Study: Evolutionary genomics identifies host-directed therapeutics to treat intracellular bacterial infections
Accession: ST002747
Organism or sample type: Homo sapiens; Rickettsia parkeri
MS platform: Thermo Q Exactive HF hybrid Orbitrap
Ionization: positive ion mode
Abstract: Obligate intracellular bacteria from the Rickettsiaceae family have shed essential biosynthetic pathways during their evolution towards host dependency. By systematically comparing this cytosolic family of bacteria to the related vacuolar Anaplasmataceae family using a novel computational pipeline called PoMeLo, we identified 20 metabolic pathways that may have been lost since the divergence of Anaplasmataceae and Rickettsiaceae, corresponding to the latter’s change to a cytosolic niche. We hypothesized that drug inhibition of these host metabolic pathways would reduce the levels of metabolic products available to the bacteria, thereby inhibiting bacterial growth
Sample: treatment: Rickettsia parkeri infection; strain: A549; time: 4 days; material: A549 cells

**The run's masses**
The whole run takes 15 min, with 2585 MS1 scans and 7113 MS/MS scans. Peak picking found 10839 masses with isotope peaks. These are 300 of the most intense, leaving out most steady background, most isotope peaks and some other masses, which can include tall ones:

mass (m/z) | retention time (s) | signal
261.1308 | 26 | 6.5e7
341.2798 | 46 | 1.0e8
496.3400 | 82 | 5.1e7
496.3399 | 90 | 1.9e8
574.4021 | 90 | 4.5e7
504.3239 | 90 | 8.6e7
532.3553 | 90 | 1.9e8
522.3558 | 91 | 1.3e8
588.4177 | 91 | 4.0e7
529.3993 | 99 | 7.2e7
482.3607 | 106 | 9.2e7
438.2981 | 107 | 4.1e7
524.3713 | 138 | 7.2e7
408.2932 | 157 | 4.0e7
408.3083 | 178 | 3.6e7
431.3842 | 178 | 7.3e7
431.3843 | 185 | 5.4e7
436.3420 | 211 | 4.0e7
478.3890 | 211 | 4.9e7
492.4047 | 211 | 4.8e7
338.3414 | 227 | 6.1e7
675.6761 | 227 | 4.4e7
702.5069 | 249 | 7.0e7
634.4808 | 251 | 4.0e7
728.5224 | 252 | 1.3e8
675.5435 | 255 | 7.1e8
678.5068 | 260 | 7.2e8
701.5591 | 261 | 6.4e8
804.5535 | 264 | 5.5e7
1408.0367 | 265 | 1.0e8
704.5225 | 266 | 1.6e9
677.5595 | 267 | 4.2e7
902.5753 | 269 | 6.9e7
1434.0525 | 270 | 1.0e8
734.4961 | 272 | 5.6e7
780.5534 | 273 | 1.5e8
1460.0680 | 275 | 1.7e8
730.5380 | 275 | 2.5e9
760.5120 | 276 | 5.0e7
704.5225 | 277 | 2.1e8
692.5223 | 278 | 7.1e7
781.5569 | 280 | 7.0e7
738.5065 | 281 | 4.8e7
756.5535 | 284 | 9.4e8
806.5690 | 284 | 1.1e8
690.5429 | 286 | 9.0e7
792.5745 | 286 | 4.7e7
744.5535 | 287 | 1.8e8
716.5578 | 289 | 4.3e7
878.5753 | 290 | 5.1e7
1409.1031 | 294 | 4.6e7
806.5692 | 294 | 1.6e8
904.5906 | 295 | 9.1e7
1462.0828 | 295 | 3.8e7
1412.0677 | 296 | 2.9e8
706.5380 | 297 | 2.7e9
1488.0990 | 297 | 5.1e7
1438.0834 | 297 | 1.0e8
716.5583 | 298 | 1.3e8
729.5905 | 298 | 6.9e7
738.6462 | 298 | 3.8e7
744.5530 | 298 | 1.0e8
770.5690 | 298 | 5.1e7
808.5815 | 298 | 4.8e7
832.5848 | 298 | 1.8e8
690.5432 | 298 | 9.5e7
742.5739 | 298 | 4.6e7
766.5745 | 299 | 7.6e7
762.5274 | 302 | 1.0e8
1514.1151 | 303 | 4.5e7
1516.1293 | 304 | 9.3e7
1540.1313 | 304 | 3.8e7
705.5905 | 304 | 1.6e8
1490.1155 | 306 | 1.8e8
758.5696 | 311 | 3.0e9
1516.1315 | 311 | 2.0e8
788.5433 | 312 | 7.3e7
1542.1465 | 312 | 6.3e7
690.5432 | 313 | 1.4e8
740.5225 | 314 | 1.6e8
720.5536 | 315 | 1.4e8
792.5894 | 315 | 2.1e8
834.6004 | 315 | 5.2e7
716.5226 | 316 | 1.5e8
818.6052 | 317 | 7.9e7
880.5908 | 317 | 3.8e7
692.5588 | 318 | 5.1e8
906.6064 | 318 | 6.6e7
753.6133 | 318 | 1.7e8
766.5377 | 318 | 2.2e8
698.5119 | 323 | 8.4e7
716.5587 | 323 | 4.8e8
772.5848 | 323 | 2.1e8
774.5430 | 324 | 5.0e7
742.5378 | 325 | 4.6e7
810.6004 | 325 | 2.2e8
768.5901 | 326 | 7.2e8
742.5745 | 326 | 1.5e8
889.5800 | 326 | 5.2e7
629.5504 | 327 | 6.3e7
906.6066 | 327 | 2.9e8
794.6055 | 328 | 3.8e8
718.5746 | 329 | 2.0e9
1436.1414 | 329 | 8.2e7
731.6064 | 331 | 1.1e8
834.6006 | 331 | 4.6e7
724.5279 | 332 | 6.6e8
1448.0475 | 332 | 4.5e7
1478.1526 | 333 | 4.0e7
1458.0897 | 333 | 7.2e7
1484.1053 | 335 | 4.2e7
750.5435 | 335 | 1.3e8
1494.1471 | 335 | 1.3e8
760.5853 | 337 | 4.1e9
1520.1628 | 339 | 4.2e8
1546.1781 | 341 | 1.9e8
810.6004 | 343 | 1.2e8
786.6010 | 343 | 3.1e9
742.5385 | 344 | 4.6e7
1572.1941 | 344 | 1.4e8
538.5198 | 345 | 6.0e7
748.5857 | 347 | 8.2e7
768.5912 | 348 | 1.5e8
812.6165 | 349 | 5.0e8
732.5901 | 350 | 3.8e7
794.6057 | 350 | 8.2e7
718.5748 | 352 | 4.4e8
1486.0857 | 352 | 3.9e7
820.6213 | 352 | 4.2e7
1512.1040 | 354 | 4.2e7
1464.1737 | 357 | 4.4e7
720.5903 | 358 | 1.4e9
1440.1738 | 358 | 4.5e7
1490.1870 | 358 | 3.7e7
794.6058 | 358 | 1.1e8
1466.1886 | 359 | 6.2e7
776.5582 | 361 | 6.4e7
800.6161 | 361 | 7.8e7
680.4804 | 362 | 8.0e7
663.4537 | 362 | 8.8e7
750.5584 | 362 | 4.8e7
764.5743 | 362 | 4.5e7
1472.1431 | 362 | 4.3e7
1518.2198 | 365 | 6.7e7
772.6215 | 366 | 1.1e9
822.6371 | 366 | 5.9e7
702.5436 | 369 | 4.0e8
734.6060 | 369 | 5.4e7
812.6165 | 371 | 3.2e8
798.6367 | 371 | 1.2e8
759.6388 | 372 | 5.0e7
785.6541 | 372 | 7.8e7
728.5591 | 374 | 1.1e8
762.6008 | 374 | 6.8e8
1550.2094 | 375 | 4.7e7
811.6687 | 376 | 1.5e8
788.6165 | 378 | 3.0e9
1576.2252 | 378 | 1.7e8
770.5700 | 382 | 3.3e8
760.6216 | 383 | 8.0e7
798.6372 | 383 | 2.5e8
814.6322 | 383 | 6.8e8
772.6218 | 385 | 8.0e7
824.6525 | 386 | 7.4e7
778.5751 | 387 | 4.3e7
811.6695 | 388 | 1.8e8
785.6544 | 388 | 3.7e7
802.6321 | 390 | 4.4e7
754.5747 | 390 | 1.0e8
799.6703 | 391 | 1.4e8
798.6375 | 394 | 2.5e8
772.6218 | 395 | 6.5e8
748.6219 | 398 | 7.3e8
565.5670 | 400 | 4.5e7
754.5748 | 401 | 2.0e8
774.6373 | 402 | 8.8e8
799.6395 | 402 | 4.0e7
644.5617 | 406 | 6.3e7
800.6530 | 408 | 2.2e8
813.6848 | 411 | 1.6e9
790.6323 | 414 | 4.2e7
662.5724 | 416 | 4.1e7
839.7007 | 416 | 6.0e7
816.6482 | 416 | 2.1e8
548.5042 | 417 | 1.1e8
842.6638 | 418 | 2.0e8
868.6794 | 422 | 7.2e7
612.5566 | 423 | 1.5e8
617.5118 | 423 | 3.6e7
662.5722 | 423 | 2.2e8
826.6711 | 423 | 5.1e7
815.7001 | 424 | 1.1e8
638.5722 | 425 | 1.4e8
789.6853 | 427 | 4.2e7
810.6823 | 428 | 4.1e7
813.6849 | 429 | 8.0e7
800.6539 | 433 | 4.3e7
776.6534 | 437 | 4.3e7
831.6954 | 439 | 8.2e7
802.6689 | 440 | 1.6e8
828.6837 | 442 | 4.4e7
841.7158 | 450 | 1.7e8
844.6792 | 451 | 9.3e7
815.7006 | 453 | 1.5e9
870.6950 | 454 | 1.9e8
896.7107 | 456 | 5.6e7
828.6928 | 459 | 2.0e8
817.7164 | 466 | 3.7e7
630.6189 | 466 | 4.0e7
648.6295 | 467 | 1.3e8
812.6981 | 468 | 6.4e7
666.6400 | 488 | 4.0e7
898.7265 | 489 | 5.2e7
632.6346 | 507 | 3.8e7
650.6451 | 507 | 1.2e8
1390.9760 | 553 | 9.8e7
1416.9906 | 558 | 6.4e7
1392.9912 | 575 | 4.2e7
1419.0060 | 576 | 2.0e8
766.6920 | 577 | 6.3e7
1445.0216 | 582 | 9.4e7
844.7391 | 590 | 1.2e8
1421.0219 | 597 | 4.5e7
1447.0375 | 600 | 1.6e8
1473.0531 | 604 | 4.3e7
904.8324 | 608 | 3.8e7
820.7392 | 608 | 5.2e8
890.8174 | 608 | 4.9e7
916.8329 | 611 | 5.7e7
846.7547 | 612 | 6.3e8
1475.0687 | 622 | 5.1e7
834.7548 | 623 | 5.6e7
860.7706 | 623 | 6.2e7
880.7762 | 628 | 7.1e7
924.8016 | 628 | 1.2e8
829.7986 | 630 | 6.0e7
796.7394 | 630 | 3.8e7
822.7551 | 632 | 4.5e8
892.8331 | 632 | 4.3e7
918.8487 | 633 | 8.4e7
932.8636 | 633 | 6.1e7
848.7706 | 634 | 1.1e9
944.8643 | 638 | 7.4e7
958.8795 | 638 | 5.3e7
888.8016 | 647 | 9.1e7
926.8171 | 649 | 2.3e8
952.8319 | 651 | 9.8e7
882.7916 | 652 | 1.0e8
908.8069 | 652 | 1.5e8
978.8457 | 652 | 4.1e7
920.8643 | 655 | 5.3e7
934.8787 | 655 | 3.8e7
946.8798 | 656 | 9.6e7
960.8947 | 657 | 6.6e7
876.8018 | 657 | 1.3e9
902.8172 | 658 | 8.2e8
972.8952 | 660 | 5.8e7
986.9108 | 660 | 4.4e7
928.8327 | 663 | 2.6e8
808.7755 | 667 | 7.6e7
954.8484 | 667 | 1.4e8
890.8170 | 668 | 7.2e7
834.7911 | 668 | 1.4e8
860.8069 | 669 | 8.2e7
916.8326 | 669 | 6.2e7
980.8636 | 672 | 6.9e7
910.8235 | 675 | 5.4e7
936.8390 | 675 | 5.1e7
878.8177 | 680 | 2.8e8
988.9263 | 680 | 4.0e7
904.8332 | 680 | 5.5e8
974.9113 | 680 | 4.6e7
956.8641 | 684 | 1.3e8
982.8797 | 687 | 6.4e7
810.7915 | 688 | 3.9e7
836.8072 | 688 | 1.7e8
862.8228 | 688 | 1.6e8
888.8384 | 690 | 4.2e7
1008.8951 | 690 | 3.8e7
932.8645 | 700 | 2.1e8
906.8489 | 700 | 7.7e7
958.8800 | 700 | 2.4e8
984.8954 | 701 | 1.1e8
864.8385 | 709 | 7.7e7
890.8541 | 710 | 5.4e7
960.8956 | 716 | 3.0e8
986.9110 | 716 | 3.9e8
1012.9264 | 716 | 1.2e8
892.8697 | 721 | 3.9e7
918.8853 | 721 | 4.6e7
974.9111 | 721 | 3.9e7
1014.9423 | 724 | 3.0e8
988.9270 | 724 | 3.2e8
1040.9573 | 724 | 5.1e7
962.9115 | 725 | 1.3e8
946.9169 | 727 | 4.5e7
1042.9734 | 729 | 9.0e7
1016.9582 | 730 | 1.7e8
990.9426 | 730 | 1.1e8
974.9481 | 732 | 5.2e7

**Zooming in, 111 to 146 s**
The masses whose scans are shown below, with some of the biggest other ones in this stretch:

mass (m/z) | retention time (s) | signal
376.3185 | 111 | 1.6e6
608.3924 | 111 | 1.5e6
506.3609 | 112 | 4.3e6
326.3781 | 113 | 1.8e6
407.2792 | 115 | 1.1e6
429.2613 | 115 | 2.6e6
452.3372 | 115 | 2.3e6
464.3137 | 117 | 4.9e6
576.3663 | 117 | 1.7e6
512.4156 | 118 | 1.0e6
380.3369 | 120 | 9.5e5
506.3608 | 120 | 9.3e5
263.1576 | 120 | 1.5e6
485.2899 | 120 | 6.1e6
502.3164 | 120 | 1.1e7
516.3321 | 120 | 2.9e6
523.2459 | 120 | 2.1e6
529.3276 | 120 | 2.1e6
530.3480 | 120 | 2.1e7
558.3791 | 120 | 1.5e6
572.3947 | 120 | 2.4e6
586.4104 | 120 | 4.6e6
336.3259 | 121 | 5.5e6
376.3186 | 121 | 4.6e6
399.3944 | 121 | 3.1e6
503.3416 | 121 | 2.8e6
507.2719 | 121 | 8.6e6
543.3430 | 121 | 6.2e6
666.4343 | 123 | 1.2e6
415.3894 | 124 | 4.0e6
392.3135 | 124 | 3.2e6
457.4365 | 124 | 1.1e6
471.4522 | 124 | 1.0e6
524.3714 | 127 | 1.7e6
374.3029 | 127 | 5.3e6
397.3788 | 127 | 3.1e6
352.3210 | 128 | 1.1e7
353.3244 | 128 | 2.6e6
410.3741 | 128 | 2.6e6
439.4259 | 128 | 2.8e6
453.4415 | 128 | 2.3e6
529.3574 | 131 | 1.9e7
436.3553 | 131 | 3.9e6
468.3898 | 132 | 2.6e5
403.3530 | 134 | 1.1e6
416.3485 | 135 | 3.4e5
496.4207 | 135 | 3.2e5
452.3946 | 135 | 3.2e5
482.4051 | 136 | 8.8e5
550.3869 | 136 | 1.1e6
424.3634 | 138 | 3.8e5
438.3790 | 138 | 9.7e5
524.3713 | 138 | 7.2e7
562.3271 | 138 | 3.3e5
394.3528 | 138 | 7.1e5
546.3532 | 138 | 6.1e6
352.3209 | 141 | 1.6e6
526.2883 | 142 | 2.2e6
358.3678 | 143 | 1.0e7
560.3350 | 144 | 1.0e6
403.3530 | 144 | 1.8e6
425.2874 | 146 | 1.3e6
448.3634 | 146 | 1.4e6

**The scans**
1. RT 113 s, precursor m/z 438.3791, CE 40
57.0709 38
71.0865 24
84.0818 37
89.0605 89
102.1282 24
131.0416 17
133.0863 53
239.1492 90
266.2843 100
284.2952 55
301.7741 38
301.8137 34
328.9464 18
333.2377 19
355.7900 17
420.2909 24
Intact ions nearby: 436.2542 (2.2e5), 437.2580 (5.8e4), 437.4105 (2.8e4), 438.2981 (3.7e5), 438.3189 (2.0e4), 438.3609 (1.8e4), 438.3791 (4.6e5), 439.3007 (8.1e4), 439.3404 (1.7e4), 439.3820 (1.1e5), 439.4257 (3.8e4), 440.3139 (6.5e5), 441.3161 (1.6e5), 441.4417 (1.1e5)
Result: Composition C23H52NO6+; not identified further.

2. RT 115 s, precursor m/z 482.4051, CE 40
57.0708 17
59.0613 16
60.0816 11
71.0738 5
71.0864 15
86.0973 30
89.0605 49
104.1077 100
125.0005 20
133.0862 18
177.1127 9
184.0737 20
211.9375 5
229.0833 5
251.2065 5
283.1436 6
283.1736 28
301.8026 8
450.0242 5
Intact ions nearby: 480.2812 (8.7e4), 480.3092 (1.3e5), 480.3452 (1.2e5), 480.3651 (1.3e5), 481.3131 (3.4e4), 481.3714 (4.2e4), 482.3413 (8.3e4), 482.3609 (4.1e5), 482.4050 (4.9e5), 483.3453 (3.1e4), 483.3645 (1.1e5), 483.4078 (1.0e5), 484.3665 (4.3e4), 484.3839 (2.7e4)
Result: Best ion formula, uncertain: C25H56NO7+. Estimated probability 0.75. The spectrum may be mixed.
Peak formulas, by exact mass: 71.0864 C5H11+; 57.0708 C4H9+

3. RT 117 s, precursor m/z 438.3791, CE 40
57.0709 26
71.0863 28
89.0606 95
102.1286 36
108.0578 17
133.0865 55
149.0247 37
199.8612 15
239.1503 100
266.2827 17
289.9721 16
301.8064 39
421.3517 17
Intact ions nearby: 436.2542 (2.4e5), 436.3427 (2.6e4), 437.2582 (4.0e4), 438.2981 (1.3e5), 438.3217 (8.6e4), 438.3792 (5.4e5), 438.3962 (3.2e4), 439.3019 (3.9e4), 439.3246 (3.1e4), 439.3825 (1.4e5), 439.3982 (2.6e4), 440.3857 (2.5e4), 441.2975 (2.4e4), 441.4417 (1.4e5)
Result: Best ion formula, uncertain: C23H52NO6+. Estimated probability 0.75.
Peak formulas, by exact mass: 239.1503 C10H23O6+; 108.0578 C7H8O+•; 71.0863 C5H11+; 57.0709 C4H9+

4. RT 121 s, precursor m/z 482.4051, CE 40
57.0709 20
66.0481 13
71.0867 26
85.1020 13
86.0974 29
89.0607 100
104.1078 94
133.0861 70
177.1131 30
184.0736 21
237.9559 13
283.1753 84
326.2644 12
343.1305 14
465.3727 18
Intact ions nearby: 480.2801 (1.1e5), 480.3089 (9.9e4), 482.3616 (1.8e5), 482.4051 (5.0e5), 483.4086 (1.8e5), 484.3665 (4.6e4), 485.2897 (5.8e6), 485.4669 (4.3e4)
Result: Best ion formula, uncertain: C25H56NO7+. Estimated probability 0.76.
Peak formulas, by exact mass: 85.1020 C6H13+; 71.0867 C5H11+; 57.0709 C4H9+

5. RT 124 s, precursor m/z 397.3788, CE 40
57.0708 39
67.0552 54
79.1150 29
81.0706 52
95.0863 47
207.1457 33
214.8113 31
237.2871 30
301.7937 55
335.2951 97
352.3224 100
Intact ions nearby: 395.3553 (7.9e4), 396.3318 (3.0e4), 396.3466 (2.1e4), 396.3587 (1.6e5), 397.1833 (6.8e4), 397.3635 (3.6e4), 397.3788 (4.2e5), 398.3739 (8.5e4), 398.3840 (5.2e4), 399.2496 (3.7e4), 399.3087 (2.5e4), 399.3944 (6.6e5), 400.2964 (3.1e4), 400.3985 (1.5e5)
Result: Best ion formula, uncertain: C24H49N2O2+. Estimated probability 0.66.
Peak formulas, by exact mass: 352.3224 C22H42NO2+; 95.0863 C7H11+; 81.0706 C6H9+; 67.0552 C5H7+; 57.0708 C4H9+

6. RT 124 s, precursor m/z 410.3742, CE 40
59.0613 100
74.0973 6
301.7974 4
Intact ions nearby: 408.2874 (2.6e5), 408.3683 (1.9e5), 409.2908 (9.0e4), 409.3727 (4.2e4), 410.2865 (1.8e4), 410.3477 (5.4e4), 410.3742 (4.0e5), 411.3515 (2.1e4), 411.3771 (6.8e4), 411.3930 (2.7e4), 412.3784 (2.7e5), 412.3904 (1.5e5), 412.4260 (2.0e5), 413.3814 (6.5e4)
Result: Small ions: 74.0973 C4H12N+, 59.0613 C2H7N2+. Formula candidates: C24H48N3O2+ 0.14.

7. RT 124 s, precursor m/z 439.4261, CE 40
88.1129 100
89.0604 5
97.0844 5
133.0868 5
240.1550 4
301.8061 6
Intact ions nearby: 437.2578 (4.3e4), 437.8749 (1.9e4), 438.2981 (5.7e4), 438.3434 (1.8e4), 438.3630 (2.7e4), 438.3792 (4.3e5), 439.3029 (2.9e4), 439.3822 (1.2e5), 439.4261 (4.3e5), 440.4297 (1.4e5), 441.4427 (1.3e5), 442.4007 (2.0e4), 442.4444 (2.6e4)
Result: Small ions: 89.0604 C4H9O2+, 88.1129 C5H14N+. Formula candidates: C27H55N2O2+ 0.55. Top candidate: [M+H]+ of C27H54N2O2.

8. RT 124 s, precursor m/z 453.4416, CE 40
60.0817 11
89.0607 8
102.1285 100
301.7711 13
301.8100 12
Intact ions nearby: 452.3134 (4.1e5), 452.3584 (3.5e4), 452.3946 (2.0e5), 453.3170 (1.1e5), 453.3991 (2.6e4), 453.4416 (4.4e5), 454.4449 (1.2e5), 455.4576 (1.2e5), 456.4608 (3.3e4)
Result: Formula candidates: C28H57N2O2+ 0.68. Top candidate: [M+H]+ of C28H56N2O2. Under C28H57N2O2+: assigned ions: 102.1285 C6H16N+, 60.0817 C3H10N+.

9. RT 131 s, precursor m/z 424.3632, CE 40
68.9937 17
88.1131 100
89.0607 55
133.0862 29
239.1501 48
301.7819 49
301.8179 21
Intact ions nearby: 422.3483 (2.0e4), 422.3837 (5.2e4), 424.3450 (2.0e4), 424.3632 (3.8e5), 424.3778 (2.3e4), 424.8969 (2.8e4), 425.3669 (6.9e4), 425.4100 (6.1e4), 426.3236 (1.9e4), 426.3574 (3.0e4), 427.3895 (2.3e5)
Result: Best ion formula, uncertain: C22H50NO6+. Estimated probability 0.87.
Peak formulas, by exact mass: 239.1501 C10H23O6+

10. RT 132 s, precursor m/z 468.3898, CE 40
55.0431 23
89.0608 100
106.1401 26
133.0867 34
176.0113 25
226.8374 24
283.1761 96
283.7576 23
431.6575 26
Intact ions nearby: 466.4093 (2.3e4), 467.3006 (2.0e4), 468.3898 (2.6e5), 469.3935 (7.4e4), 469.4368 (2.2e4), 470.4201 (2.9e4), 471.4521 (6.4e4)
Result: Best ion formula, uncertain: C24H54NO7+. Estimated probability 0.63.
Peak formulas, by exact mass: 283.1761 C12H27O7+
Candidates for C24H50O7 [M+NH4]+, with the chance of each: 0.39 Hexaethylene glycol monododecyl ether, CCCCCCCCCCCCOCCOCCOCCOCCOCCOCCO; 0.61 not listed

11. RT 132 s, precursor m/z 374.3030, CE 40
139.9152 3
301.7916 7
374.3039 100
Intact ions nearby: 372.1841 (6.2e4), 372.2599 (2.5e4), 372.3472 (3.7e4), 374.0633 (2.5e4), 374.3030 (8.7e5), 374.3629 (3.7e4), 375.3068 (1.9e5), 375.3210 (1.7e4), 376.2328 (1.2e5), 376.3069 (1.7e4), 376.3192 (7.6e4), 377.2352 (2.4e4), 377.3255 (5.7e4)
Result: Composition C22H41NNaO2+; not identified further. This ion alone may not settle the call.

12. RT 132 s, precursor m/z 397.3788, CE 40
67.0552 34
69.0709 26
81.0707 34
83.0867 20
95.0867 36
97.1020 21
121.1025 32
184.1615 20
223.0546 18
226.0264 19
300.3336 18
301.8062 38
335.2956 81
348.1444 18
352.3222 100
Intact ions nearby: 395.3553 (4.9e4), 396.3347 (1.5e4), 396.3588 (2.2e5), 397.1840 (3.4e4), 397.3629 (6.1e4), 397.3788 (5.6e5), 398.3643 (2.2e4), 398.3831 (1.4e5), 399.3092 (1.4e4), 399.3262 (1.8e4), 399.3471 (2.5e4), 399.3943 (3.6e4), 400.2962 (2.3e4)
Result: Best ion formula, uncertain: C24H49N2O2+. Estimated probability 0.66.
Peak formulas, by exact mass: 352.3222 C22H42NO2+; 121.1025 C9H13+; 97.1020 C7H13+; 95.0867 C7H11+; 83.0867 C6H11+; 81.0707 C6H9+; 69.0709 C5H9+; 67.0552 C5H7+

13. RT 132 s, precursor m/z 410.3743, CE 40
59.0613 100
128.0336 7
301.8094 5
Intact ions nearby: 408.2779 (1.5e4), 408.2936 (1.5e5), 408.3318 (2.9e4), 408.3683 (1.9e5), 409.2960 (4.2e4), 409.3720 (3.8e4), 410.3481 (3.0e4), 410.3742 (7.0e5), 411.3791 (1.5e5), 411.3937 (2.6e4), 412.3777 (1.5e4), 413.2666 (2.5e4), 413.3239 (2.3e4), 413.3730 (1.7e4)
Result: Small ions: 59.0613 C2H7N2+. Formula candidates: C24H48N3O2+ 0.11.

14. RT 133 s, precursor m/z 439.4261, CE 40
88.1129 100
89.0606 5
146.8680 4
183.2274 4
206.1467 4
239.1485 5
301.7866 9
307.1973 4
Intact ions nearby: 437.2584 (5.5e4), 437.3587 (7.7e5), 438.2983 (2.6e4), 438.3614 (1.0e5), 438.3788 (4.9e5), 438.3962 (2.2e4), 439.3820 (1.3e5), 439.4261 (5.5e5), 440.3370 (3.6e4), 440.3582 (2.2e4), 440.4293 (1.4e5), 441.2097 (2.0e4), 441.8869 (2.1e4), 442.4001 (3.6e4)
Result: Small ions: 89.0606 C4H9O2+, 88.1129 C5H14N+. Formula candidates: C27H55N2O2+ 0.61. Top candidate: [M+H]+ of C27H54N2O2.

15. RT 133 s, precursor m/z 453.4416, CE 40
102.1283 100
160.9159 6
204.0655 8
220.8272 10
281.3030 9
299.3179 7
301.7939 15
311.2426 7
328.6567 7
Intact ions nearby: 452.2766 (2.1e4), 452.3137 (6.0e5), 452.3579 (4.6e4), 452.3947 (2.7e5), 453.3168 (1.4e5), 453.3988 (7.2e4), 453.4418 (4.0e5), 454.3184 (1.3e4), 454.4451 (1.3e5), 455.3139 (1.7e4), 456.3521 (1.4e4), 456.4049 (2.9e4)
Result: Small ions: 102.1283 C6H16N+. Formula candidates: C28H57N2O2+ 0.14.

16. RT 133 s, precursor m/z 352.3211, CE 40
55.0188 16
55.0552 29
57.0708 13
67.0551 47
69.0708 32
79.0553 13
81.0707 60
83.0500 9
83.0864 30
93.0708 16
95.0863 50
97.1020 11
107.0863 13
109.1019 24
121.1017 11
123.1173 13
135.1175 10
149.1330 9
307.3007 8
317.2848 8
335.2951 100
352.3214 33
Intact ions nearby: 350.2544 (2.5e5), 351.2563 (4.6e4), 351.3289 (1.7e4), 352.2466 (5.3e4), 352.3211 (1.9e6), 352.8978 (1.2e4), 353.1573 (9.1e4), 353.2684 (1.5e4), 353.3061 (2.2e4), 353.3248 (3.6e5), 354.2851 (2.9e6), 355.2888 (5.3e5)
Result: Composition C22H42NO2+; not identified further. Estimated probability 0.99.
Peak formulas, by exact mass: 352.3214 C22H42NO2+ precursor; 317.2848 C22H37O+; 307.3007 C21H39O+; 149.1330 C11H17+; 135.1175 C10H15+; 123.1173 C9H15+; 121.1017 C9H13+; 109.1019 C8H13+; 107.0863 C8H11+; 97.1020 C7H13+; 95.0863 C7H11+; 93.0708 C7H9+; 83.0864 C6H11+; 83.0500 C5H7O+; 81.0707 C6H9+; 79.0553 C6H7+; 69.0708 C5H9+; 67.0551 C5H7+; 57.0708 C4H9+; 55.0552 C4H7+; 55.0188 C3H3O+

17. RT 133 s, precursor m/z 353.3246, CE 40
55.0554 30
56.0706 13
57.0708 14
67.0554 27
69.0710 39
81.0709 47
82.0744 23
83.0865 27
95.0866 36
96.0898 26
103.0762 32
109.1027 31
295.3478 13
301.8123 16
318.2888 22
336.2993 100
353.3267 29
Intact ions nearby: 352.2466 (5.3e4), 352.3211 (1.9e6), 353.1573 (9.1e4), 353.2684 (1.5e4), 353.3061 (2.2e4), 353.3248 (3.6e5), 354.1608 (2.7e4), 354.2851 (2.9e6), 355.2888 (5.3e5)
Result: Composition C22H42NO2+; not identified further. What was isolated is the M+1 isotope of that ion. Estimated probability 0.97.

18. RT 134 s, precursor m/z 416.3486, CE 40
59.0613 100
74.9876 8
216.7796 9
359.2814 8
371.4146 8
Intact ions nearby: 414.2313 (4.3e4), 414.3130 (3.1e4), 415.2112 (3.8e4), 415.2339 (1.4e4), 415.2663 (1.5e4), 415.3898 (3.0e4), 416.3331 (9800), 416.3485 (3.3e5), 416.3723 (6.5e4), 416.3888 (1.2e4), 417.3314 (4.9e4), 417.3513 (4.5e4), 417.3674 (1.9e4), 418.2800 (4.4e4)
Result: Small ions: 59.0613 C2H7N2+. Formula candidates: C22H46N3O4+ 0.51. Top candidate: [M+H]+ of C22H45N3O4.

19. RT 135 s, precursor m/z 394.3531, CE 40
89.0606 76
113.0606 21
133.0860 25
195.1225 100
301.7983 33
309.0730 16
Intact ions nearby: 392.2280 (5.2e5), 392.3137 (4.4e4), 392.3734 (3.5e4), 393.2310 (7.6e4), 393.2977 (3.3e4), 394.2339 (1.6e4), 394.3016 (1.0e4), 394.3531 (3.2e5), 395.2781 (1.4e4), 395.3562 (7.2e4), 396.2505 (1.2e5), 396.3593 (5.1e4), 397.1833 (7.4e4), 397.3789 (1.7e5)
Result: Best ion formula, uncertain: C21H48NO5+. This scan alone may not settle the call.

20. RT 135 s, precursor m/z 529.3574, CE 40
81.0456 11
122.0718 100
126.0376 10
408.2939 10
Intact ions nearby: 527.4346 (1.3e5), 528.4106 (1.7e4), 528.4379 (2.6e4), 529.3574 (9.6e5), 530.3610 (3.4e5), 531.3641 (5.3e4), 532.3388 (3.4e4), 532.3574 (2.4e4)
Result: Likely formula C30H49N4O2S ([M]+, ion C30H49N4O2S+). Estimated probability 0.85. Class: Diazines.
Peak formulas, by exact mass: 126.0376 C6H8NS+; 122.0718 C6H8N3+; 81.0456 C4H5N2+
Candidates for C30H49N4O2S [M]+, with the chance of each: 0.14 CCCCCCCCC=CCCCCCCCC(=O)OCCc1sc[n+](Cc2cnc(C)nc2N)c1C (in silico); 0.86 not listed

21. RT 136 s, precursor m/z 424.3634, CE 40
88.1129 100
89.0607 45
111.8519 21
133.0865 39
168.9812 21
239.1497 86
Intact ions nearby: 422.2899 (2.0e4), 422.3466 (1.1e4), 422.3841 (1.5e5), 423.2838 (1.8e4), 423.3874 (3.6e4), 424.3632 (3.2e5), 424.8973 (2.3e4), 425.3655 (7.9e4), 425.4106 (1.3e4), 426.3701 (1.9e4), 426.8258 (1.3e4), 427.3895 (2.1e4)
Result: Best ion formula, uncertain: C22H50NO6+. This scan alone may not settle the call. Estimated probability 0.87.
Peak formulas, by exact mass: 239.1497 C10H23O6+

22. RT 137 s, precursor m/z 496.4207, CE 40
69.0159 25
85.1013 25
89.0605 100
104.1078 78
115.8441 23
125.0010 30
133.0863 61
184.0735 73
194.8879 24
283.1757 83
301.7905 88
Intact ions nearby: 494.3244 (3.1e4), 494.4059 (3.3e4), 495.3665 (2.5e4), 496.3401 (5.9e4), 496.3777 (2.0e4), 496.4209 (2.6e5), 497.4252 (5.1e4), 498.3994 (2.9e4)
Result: Small ions: 133.0863 C6H13O3+, 104.1078 C5H14NO+, 89.0605 C4H9O2+, 85.1013 C6H13+.

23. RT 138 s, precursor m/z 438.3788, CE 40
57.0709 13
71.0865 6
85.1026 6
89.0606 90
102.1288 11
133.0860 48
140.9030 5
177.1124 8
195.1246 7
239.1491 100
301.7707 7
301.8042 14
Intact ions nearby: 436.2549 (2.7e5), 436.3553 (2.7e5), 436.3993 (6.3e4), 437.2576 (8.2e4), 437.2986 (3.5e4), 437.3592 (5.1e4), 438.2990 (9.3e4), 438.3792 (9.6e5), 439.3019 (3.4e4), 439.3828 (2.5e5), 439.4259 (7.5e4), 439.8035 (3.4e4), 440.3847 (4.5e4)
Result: Likely formula C23H48O6 ([M+NH4]+, ion C23H52NO6+). Estimated probability 0.87.
Peak formulas, by exact mass: 195.1246 C8H19O5+; 85.1026 C6H13+; 71.0865 C5H11+; 57.0709 C4H9+
Candidates for C23H48O6 [M+NH4]+, with the chance of each: 0.20 2-[2-[2-[2-(2-tridecoxyethoxy)ethoxy]ethoxy]ethoxy]ethanol, CCCCCCCCCCCCCOCCOCCOCCOCCOCCO; 0.11 CCCCCCCCCCCC(C)OCCOCCOCCOCCOCCO (in silico); 0.69 not listed

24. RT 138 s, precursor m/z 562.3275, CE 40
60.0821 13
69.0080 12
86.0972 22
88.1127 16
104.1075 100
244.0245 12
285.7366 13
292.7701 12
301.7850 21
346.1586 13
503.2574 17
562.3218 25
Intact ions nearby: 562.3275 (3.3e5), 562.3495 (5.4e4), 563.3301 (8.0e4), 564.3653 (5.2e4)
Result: A weak lead: LPC 18:0, C26H54NO7P, [M+K]+. Estimated probability 0.53.
Peak formulas, by exact mass: 503.2574 C23H45KO7P+; 104.1075 C5H14NO+; 88.1127 C5H14N+; 86.0972 C5H12N+; 60.0821 C3H10N+

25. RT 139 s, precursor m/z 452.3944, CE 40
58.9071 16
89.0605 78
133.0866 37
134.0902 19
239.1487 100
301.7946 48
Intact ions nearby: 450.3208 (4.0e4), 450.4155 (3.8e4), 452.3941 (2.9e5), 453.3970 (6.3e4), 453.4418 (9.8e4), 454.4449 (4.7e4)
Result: Best ion formula, uncertain: C24H54NO6+. This scan alone may not settle the call.

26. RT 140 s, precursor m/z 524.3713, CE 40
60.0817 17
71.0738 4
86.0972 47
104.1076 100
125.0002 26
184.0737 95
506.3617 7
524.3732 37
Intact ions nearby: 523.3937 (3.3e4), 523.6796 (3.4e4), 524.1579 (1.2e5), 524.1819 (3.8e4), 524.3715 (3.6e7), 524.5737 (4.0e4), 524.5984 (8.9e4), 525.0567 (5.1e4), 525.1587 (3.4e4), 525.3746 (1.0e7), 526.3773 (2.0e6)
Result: Elutes with scan 24, and together they fit one molecule, C26H54NO7P, as [M+K]+ there and [M+H]+ here. [M+H]+ of LPC 18:0, C26H54NO7P (rule-based lipid annotation). The spectrum gives chain length, not branching or attachment site.
Peak formulas, by exact mass: 524.3732 C26H55NO7P+ precursor; 184.0737 C5H15NO4P+; 125.0002 C2H6O4P+; 104.1076 C5H14NO+; 86.0972 C5H12N+; 60.0817 C3H10N+

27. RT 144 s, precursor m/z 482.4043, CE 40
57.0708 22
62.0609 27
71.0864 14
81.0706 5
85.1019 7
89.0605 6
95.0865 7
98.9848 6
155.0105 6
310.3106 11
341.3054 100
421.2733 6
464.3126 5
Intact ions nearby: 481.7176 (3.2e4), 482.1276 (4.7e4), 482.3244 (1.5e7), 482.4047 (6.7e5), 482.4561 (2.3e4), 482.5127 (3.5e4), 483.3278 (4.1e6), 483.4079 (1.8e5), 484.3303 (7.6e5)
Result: Composition C25H56NO7+; not identified further. This scan alone may not settle the call. Some main peaks are unassigned, so the spectrum may be mixed. The spectrum may be mixed.

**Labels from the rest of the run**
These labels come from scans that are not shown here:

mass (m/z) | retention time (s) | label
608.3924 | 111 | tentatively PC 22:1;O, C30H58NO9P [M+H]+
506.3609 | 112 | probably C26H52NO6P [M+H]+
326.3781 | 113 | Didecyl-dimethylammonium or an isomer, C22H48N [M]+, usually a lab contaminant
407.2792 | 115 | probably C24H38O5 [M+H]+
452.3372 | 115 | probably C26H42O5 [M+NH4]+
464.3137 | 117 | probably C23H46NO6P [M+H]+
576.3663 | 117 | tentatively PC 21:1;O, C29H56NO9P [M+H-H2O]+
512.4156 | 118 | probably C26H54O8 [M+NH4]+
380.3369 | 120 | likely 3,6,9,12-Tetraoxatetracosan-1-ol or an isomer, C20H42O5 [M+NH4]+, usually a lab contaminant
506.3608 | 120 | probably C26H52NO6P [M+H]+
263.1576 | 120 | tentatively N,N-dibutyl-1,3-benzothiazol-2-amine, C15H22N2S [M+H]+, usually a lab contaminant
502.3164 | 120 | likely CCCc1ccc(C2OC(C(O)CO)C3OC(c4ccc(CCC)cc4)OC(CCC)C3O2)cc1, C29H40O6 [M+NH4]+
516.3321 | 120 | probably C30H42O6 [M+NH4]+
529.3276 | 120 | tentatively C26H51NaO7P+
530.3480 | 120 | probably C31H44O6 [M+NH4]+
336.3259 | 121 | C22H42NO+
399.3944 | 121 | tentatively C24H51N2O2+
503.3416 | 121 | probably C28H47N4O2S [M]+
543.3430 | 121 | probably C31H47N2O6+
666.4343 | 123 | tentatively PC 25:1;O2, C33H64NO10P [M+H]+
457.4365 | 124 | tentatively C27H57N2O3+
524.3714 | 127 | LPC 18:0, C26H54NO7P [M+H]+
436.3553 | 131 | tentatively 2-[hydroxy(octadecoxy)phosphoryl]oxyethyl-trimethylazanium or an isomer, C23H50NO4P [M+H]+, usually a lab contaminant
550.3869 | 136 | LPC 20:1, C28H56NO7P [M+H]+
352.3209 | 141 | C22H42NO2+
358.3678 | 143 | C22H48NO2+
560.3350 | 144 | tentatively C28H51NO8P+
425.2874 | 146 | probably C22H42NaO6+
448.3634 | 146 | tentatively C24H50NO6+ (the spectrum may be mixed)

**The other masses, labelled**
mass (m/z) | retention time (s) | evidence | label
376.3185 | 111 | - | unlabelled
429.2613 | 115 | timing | probably [M+Na]+ of the molecule that gives 407.2792 (C24H38O5)
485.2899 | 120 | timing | probably [M+H]+ of the molecule that gives 502.3164 (C29H40O6)
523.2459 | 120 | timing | probably [M+K]+ of the molecule that gives 502.3164 (C29H40O6)
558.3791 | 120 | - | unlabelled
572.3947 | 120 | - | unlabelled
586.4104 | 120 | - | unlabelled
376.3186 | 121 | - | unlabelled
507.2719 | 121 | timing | probably [M+Na]+ of the molecule that gives 502.3164 (C29H40O6)
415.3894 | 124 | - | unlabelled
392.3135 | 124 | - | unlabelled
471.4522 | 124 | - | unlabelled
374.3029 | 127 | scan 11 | probably C22H41NNaO2+
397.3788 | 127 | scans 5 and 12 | tentatively C24H49N2O2+
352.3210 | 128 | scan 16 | C22H42NO2+
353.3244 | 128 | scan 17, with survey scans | probably an isotope peak of 352.3210
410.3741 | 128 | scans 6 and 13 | unlabelled
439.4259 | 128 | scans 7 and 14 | unlabelled
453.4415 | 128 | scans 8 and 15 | unlabelled
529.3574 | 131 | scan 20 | probably C30H49N4O2S [M]+
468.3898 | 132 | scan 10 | tentatively C24H54NO7+
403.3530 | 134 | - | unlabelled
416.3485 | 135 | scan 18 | unlabelled
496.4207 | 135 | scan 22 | unlabelled
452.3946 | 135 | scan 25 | tentatively C24H54NO6+
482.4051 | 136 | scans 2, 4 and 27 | tentatively C25H56NO7+ (the spectrum may be mixed)
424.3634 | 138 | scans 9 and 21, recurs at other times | tentatively C22H50NO6+ (perhaps background, or a peak's tail)
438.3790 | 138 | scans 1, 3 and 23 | probably C23H48O6 [M+NH4]+
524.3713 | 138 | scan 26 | LPC 18:0, C26H54NO7P [M+H]+
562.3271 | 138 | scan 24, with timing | probably [M+K]+ of the molecule that gives 524.3713 (LPC 18:0)
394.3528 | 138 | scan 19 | tentatively C21H48NO5+
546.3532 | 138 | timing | probably [M+Na]+ of the molecule that gives 524.3713 (LPC 18:0)
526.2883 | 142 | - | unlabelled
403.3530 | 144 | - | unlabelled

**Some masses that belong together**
- At 115 s, 2 masses probably come from one molecule, C24H38O5: 407.2792 [M+H]+ and 429.2613 [M+Na]+.
- At 120 s, 4 masses probably come from one molecule, likely CCCc1ccc(C2OC(C(O)CO)C3OC(c4ccc(CCC)cc4)OC(CCC)C3O2)cc1 (C29H40O6): 502.3164 [M+NH4]+, 485.2899 [M+H]+, 507.2719 [M+Na]+ and 523.2459 [M+K]+.
- At 138 s, 3 masses probably come from one molecule, LPC 18:0 (C26H54NO7P): 524.3713 [M+H]+, 546.3532 [M+Na]+ and 562.3271 [M+K]+.